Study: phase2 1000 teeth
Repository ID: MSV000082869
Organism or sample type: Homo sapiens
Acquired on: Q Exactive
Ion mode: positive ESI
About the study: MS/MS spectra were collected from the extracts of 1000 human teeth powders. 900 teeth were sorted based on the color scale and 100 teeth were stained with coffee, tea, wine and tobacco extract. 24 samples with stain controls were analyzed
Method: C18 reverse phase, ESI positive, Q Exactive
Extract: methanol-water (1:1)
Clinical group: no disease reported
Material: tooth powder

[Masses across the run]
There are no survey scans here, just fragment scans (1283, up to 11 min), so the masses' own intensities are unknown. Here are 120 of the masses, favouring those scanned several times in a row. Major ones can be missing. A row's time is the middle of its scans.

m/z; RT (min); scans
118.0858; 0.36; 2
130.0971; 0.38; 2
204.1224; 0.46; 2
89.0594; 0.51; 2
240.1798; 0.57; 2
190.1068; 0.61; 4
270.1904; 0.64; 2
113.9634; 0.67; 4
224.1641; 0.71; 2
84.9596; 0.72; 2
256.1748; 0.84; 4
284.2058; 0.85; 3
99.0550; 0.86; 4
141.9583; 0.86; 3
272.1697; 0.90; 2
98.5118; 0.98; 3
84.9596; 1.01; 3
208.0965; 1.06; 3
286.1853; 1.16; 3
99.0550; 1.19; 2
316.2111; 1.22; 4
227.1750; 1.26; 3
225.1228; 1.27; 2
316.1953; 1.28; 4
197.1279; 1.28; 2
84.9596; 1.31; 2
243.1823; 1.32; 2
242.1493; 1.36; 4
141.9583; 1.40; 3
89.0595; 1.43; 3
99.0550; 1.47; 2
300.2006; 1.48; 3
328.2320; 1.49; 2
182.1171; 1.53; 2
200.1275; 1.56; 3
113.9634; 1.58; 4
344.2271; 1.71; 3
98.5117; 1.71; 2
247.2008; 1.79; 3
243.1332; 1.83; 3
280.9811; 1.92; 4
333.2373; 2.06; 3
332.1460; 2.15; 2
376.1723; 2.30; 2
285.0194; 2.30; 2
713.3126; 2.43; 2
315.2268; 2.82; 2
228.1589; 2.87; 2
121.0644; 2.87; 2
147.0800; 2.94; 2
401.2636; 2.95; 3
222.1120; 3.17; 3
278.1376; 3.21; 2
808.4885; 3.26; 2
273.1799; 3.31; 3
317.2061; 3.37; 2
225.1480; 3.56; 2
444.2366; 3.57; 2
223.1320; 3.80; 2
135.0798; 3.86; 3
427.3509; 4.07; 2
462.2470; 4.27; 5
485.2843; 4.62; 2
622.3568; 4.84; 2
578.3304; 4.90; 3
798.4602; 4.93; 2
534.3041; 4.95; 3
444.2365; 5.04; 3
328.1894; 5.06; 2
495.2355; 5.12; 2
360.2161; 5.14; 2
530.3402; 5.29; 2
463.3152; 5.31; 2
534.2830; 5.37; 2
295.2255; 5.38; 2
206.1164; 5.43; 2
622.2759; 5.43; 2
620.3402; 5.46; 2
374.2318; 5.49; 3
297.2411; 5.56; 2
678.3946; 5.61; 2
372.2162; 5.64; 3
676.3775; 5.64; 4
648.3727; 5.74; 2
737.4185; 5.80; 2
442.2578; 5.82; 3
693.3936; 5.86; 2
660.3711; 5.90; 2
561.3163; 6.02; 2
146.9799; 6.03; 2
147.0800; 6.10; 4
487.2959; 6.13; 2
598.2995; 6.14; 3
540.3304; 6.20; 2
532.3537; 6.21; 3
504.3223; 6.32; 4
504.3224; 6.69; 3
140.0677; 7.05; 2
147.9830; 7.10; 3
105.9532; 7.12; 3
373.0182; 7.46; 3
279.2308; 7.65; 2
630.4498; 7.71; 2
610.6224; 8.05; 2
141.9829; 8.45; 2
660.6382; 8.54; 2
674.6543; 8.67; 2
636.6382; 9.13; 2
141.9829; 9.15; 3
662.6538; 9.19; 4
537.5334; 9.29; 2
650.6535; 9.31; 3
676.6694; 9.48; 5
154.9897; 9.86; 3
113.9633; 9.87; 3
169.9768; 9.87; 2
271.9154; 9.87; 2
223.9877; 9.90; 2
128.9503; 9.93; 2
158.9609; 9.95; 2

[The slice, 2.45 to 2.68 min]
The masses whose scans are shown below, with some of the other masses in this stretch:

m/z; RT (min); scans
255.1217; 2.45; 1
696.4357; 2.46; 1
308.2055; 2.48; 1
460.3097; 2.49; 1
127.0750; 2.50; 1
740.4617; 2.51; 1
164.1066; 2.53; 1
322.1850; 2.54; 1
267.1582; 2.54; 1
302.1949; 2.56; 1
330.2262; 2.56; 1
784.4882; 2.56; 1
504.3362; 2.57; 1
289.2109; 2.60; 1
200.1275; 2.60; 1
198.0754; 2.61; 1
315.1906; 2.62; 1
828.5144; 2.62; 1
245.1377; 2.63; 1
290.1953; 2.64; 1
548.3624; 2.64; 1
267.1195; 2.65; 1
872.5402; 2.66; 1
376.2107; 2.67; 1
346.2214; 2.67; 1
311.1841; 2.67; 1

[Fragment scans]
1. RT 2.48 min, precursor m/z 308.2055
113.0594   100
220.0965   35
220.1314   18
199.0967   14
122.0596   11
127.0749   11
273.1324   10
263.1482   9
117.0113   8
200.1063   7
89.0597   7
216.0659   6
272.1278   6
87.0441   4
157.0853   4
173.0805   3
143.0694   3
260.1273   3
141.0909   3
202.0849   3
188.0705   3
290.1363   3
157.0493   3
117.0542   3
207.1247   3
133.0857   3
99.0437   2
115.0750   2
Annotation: Composition C14H30NO6+; not identified further. Another ion of the same compound would help confirm this.
Peaks:
263.1482: C12H23O6+ (loss of C2H7N)
127.0749: C7H11O2+
122.0596: C7H8NO+
113.0594: C6H9O2+
89.0597: C4H9O2+

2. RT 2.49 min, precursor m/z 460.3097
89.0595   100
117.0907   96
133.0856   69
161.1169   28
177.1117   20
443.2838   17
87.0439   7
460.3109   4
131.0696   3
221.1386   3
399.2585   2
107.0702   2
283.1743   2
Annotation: Likely PEG-10EO, CCOCCOCCOCCOCCOCCOCCOCCOCCOCCO (C20H42O10, [M+NH4]+). Likely class: Organooxygen compounds.
Peaks:
460.3109: C20H46NO10+ precursor
443.2838: C20H43O10+ (loss of NH3)
177.1117: C8H17O4+
161.1169: C8H17O3+ (piece *CCOCCOCCOCC)
133.0856: C6H13O3+
117.0907: C6H13O2+ (piece *CCOCCOCC)
89.0595: C4H9O2+
87.0439: C4H7O2+
Ranked candidates for C20H42O10 [M+NH4]+:
PEG-10EO, CCOCCOCCOCCOCCOCCOCCOCCOCCOCCO (0.73)
not listed (0.27)

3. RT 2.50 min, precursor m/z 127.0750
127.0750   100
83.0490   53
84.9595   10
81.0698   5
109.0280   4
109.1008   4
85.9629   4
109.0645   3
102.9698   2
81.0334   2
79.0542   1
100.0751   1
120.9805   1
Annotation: Composition C7H11O2+; not identified further. A better scan would help confirm this.
Peaks:
127.0750: C7H11O2+ precursor
109.0645: C7H9O+ (loss of H2O)
83.0490: C5H7O+ (loss of C2H4O)
81.0698: C6H9+ (loss of CH2O2)
Ranked candidates for C7H10O2 [M+H]+:
ethenyl 3-methylbut-2-enoate, C=COC(=O)C=C(C)C (0.05)
6-heptynoic acid, C#CCCCCC(=O)O (0.05)
not listed (0.90)

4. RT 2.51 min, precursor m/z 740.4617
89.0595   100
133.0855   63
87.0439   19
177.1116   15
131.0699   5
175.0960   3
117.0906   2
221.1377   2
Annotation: Likely HO-PEG16-OH, OCCOCCOCCOCCOCCOCCOCCOCCOCCOCCOCCOCCOCCOCCOCCOCCO (C32H66O17, [M+NH4]+).
Peaks:
177.1116: C8H17O4+ (piece *CCOCCOCCOCCO)
133.0855: C6H13O3+ (piece *CCOCCOCCO)
131.0699: C6H11O3+
89.0595: C4H9O2+ (piece *CCOCCO)
87.0439: C4H7O2+
Ranked candidates for C32H66O17 [M+NH4]+:
HO-PEG16-OH, OCCOCCOCCOCCOCCOCCOCCOCCOCCOCCOCCOCCOCCOCCOCCOCCO (0.84)
not listed (0.16)

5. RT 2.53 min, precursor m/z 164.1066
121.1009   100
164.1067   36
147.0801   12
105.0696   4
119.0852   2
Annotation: Composition C10H14NO+; not identified further. Likely class: Benzene and substituted derivatives.
Peaks:
164.1067: C10H14NO+ precursor
147.0801: C10H11O+ (loss of NH3)
121.1009: C9H13+ (loss of HNCO)
105.0696: C8H9+ (loss of C2H5NO)

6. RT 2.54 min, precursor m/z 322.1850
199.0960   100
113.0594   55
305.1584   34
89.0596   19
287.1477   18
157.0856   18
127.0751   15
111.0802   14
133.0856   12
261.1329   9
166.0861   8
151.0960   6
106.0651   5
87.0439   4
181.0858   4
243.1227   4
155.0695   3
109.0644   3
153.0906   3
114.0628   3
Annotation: Likely formula C14H24O7 ([M+NH4]+, ion C14H28NO7+).
Peaks:
305.1584: C14H25O7+ (loss of NH3)
287.1477: C14H23O6+ (loss of H2O + NH3)
261.1329: C12H21O6+ (loss of C2H7NO)
166.0861: C9H12NO2+
157.0856: C8H13O3+
151.0960: C6H15O4+
133.0856: C6H13O3+
127.0751: C7H11O2+
113.0594: C6H9O2+
111.0802: C7H11O+
89.0596: C4H9O2+
87.0439: C4H7O2+

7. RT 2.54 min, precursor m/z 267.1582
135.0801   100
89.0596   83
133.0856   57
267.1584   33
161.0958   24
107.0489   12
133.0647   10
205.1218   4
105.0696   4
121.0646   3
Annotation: Composition C15H23O4+; not identified further.
Peaks:
267.1584: C15H23O4+ precursor
205.1218: C13H17O2+ (loss of C2H6O2)
161.0958: C11H13O+
135.0801: C9H11O+
133.0647: C9H9O+
107.0489: C7H7O+

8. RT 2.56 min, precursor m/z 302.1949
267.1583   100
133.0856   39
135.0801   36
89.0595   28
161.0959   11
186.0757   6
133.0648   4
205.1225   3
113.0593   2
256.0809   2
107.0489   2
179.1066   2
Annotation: Likely formula C15H24O5 ([M+NH4]+, ion C15H28NO5+).
Peaks:
267.1583: C15H23O4+ (loss of H2O + NH3)
186.0757: C8H12NO4+
161.0959: C11H13O+
135.0801: C9H11O+
133.0856: C6H13O3+
89.0595: C4H9O2+

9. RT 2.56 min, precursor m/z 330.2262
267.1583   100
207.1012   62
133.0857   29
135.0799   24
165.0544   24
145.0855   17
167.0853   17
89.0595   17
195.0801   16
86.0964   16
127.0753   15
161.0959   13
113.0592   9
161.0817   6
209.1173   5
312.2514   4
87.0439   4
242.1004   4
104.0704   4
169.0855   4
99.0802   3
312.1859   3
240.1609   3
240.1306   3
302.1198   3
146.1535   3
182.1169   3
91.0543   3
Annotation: Best ion formula, uncertain: C17H32NO5+.
Peaks:
267.1583: C15H23O4+
167.0853: C13H11+
165.0544: C9H9O3+
161.0959: C11H13O+
145.0855: C7H13O3+
135.0799: C9H11O+
127.0753: C7H11O2+
113.0592: C6H9O2+
104.0704: C4H10NO2+
87.0439: C4H7O2+
86.0964: C5H12N+
Ranked candidates for C17H28O5 [M+NH4]+:
Arteether, CCOC1OC2OC3(C)CCC4C(C)CCC(C1C)C24OO3 (0.26)
not listed (0.74)

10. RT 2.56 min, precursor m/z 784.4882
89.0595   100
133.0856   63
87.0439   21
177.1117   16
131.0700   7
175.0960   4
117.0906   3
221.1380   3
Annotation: Likely HO-PEG17-OH, OCCOCCOCCOCCOCCOCCOCCOCCOCCOCCOCCOCCOCCOCCOCCOCCOCCO (C34H70O18, [M+NH4]+). Likely class: Organooxygen compounds.
Peaks:
177.1117: C8H17O4+ (piece *CCOCCOCCOCCO)
133.0856: C6H13O3+ (piece *CCOCCOCCO)
131.0700: C6H11O3+
89.0595: C4H9O2+ (piece *CCOCCO)
87.0439: C4H7O2+
Ranked candidates for C34H70O18 [M+NH4]+:
HO-PEG17-OH, OCCOCCOCCOCCOCCOCCOCCOCCOCCOCCOCCOCCOCCOCCOCCOCCOCCO (0.87)
not listed (0.13)

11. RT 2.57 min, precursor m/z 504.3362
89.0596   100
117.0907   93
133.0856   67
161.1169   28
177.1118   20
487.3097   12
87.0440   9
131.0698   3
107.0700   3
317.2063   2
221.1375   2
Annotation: Tentatively CCOCCOCCOCCOCCOCCOCCOCCOCCOCCOCCO (C22H46O11, [M+NH4]+). Likely class: Organooxygen compounds.
Peaks:
487.3097: C22H47O11+ (loss of NH3)
177.1118: C8H17O4+
161.1169: C8H17O3+
133.0856: C6H13O3+
117.0907: C6H13O2+
89.0596: C4H9O2+
87.0440: C4H7O2+
Ranked candidates for C22H46O11 [M+NH4]+:
CCOCCOCCOCCOCCOCCOCCOCCOCCOCCOCCO (0.60)
not listed (0.40)

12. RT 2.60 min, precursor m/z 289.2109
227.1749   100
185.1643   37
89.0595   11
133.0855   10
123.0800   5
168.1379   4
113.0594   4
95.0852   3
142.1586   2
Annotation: Likely formula C14H28N2O4 ([M+H]+, ion C14H29N2O4+). Likely class: Carboxylic acids and derivatives.
Peaks:
227.1749: C12H23N2O2+ (loss of C2H6O2)
185.1643: C10H21N2O+
168.1379: C10H18NO+
123.0800: C8H11O+
113.0594: C6H9O2+
Ranked candidates for C14H28N2O4 [M+H]+:
CC(=O)NCCCCCCCCCNC(=O)OCCO (in silico) (0.13)
not listed (0.87)

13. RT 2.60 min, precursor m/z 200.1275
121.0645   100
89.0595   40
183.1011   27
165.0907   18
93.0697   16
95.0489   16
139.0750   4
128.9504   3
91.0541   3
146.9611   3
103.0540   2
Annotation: Tentatively 2-(2-phenoxyethoxy)ethanol, OCCOCCOc1ccccc1 (C10H14O3, [M+NH4]+).
Peaks:
183.1011: C10H15O3+ (loss of NH3)
165.0907: C10H13O2+ (loss of H2O + NH3)
121.0645: C8H9O+
95.0489: C6H7O+
93.0697: C7H9+
89.0595: C4H9O2+
Ranked candidates for C10H14O3 [M+NH4]+:
2-(2-phenoxyethoxy)ethanol, OCCOCCOc1ccccc1 (0.66)
not listed (0.34)

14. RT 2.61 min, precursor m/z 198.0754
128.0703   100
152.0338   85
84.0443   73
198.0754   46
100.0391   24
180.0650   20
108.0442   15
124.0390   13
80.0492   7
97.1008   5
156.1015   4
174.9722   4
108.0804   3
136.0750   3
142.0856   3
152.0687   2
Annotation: Composition C9H12NO4+; not identified further.
Peaks:
198.0754: C9H12NO4+ precursor
180.0650: C9H10NO3+ (loss of H2O)
152.0338: C7H6NO3+ (loss of C2H6O)
128.0703: C6H10NO2+ (loss of C3H2O2)
124.0390: C6H6NO2+ (loss of C3H6O2)
108.0442: C6H6NO+ (loss of C3H6O3)
100.0391: C4H6NO2+ (loss of C5H6O2)
84.0443: C4H6NO+
80.0492: C5H6N+

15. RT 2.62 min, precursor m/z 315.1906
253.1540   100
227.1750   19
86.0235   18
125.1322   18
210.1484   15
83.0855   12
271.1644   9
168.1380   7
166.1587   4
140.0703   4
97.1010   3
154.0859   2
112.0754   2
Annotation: Likely formula C15H26N2O5 ([M+H]+, ion C15H27N2O5+).
Peaks:
271.1644: C13H23N2O4+ (loss of C2H4O)
253.1540: C13H21N2O3+ (loss of C2H6O2)
227.1750: C12H23N2O2+ (loss of C3H4O3)
210.1484: C12H20NO2+
168.1380: C10H18NO+
166.1587: C11H20N+
125.1322: C9H17+
86.0235: C3H4NO2+
83.0855: C6H11+

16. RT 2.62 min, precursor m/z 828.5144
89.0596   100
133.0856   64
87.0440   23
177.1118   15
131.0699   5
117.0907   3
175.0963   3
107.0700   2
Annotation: Likely OCCOCCOCCOCCOCCOCCOCCOCCOCCOCCOCCOCCOCCOCCOCCOCCOCCOCCO (C36H74O19, [M+NH4]+). Likely class: Organooxygen compounds.
Peaks:
177.1118: C8H17O4+ (piece *CCOCCOCCOCCO)
133.0856: C6H13O3+ (piece *CCOCCOCCO)
131.0699: C6H11O3+
89.0596: C4H9O2+ (piece *CCOCCO)
87.0440: C4H7O2+
Ranked candidates for C36H74O19 [M+NH4]+:
OCCOCCOCCOCCOCCOCCOCCOCCOCCOCCOCCOCCOCCOCCOCCOCCOCCOCCO (0.70)
not listed (0.30)

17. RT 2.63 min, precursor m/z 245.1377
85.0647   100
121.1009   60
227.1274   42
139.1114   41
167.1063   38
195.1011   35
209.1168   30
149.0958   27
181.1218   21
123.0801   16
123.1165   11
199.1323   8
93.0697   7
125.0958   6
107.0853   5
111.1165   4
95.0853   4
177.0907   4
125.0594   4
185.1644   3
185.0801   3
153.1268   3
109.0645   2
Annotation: Likely formula C12H20O5 ([M+H]+, ion C12H21O5+).
Peaks:
227.1274: C12H19O4+ (loss of H2O)
209.1168: C12H17O3+ (loss of 2 H2O)
199.1323: C11H19O3+ (loss of CH2O2)
195.1011: C11H15O3+
181.1218: C11H17O2+ (loss of CH2O2 + H2O)
177.0907: C11H13O2+
167.1063: C10H15O2+ (loss of C2H6O3)
149.0958: C10H13O+
139.1114: C9H15O+
125.0958: C8H13O+
123.1165: C9H15+
123.0801: C8H11O+
121.1009: C9H13+
111.1165: C8H15+
107.0853: C8H11+
95.0853: C7H11+
93.0697: C7H9+
85.0647: C5H9O+

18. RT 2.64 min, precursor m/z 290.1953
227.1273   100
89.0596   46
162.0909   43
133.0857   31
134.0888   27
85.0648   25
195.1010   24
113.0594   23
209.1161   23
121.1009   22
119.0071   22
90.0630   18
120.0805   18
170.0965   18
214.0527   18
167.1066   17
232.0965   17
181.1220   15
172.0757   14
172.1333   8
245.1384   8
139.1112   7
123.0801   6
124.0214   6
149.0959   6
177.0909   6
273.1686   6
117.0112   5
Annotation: Best ion formula, uncertain: C14H28NO5+.
Peaks:
273.1686: C14H25O5+ (loss of NH3)
245.1384: C12H21O5+ (loss of C2H7N)
227.1273: C12H19O4+
209.1161: C12H17O3+
195.1010: C11H15O3+
181.1220: C11H17O2+
177.0909: C11H13O2+
172.1333: C9H18NO2+
149.0959: C10H13O+
139.1112: C9H15O+
133.0857: C6H13O3+
123.0801: C8H11O+
121.1009: C9H13+
120.0805: C8H10N+
113.0594: C6H9O2+
89.0596: C4H9O2+
85.0648: C5H9O+

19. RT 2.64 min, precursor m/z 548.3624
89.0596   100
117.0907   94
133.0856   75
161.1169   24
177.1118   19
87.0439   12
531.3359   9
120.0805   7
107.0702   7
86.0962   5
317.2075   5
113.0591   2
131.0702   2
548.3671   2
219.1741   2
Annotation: Best ion formula, uncertain: C24H54NO12+. This spectrum alone may not be enough to confirm it.
Peaks:
548.3671: C24H54NO12+ precursor
531.3359: C24H51O12+ (loss of NH3)
177.1118: C8H17O4+
161.1169: C8H17O3+
133.0856: C6H13O3+
117.0907: C6H13O2+
107.0702: C4H11O3+
89.0596: C4H9O2+
87.0439: C4H7O2+

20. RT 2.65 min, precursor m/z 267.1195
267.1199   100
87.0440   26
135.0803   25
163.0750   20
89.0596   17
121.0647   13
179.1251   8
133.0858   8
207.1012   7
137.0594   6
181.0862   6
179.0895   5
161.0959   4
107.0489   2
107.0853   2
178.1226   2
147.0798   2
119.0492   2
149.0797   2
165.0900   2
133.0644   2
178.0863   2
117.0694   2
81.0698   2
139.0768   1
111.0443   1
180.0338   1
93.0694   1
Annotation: Appears at about the same time as scan 17, and the two masses fit one molecule, C12H20O5, as [M+H]+ there and [M+Na]+ here. That would make the ion C12H20NaO5+.
Peaks:
267.1199: C12H20NaO5+ precursor
207.1012: C12H15O3+
181.0862: C10H13O3+
165.0900: C10H13O2+
163.0750: C10H11O2+
161.0959: C11H13O+
149.0797: C6H13O4+
147.0798: C10H11O+
137.0594: C8H9O2+
135.0803: C9H11O+
133.0858: C6H13O3+
133.0644: C9H9O+
121.0647: C8H9O+
119.0492: C8H7O+
117.0694: C9H9+
111.0443: C6H7O2+
107.0853: C8H11+
107.0489: C7H7O+
93.0694: C7H9+
89.0596: C4H9O2+
87.0440: C4H7O2+
81.0698: C6H9+

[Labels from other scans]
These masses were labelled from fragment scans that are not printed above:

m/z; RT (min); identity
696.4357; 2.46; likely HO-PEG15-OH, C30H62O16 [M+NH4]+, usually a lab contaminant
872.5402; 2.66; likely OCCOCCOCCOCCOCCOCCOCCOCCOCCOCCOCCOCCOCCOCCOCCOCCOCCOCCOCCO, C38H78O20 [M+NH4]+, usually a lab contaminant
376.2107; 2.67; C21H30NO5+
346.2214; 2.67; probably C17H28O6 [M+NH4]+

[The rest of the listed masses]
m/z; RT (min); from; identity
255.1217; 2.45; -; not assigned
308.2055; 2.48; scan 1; probably C14H30NO6+
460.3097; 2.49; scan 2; likely PEG-10EO, C20H42O10 [M+NH4]+, usually a lab contaminant
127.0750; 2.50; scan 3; probably C7H11O2+
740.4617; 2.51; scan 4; likely HO-PEG16-OH, C32H66O17 [M+NH4]+, usually a lab contaminant
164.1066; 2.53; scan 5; C10H14NO+
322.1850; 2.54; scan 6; probably C14H24O7 [M+NH4]+
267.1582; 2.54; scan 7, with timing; probably [M+H-H2O]+ of the molecule that gives 302.1949 (C15H24O5)
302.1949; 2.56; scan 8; probably C15H24O5 [M+NH4]+
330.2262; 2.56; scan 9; tentatively C17H32NO5+
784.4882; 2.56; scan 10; likely HO-PEG17-OH, C34H70O18 [M+NH4]+, usually a lab contaminant
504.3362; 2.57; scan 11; tentatively CCOCCOCCOCCOCCOCCOCCOCCOCCOCCOCCO, C22H46O11 [M+NH4]+, usually a lab contaminant
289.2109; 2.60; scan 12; probably C14H28N2O4 [M+H]+
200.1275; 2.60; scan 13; tentatively 2-(2-phenoxyethoxy)ethanol, C10H14O3 [M+NH4]+, usually a lab contaminant
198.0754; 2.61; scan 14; C9H12NO4+
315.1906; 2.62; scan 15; probably C15H26N2O5 [M+H]+
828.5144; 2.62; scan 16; likely OCCOCCOCCOCCOCCOCCOCCOCCOCCOCCOCCOCCOCCOCCOCCOCCOCCOCCO, C36H74O19 [M+NH4]+, usually a lab contaminant
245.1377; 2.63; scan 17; probably C12H20O5 [M+H]+
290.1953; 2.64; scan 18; tentatively C14H28NO5+
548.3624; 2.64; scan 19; tentatively C24H54NO12+
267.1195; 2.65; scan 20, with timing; probably [M+Na]+ of the molecule that gives 245.1377 (C12H20O5)
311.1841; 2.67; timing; probably [M+H-H2O]+ of the molecule that gives 346.2214 (C17H28O6)

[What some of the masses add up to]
- At 2.56 min, 2 masses probably come from one molecule, C15H24O5: 302.1949 [M+NH4]+ and 267.1582 [M+H-H2O]+.
- At 2.63 min, 2 masses probably come from one molecule, C12H20O5: 245.1377 [M+H]+ and 267.1195 [M+Na]+.
- At 2.67 min, 2 masses probably come from one molecule, C17H28O6: 346.2214 [M+NH4]+ and 311.1841 [M+H-H2O]+.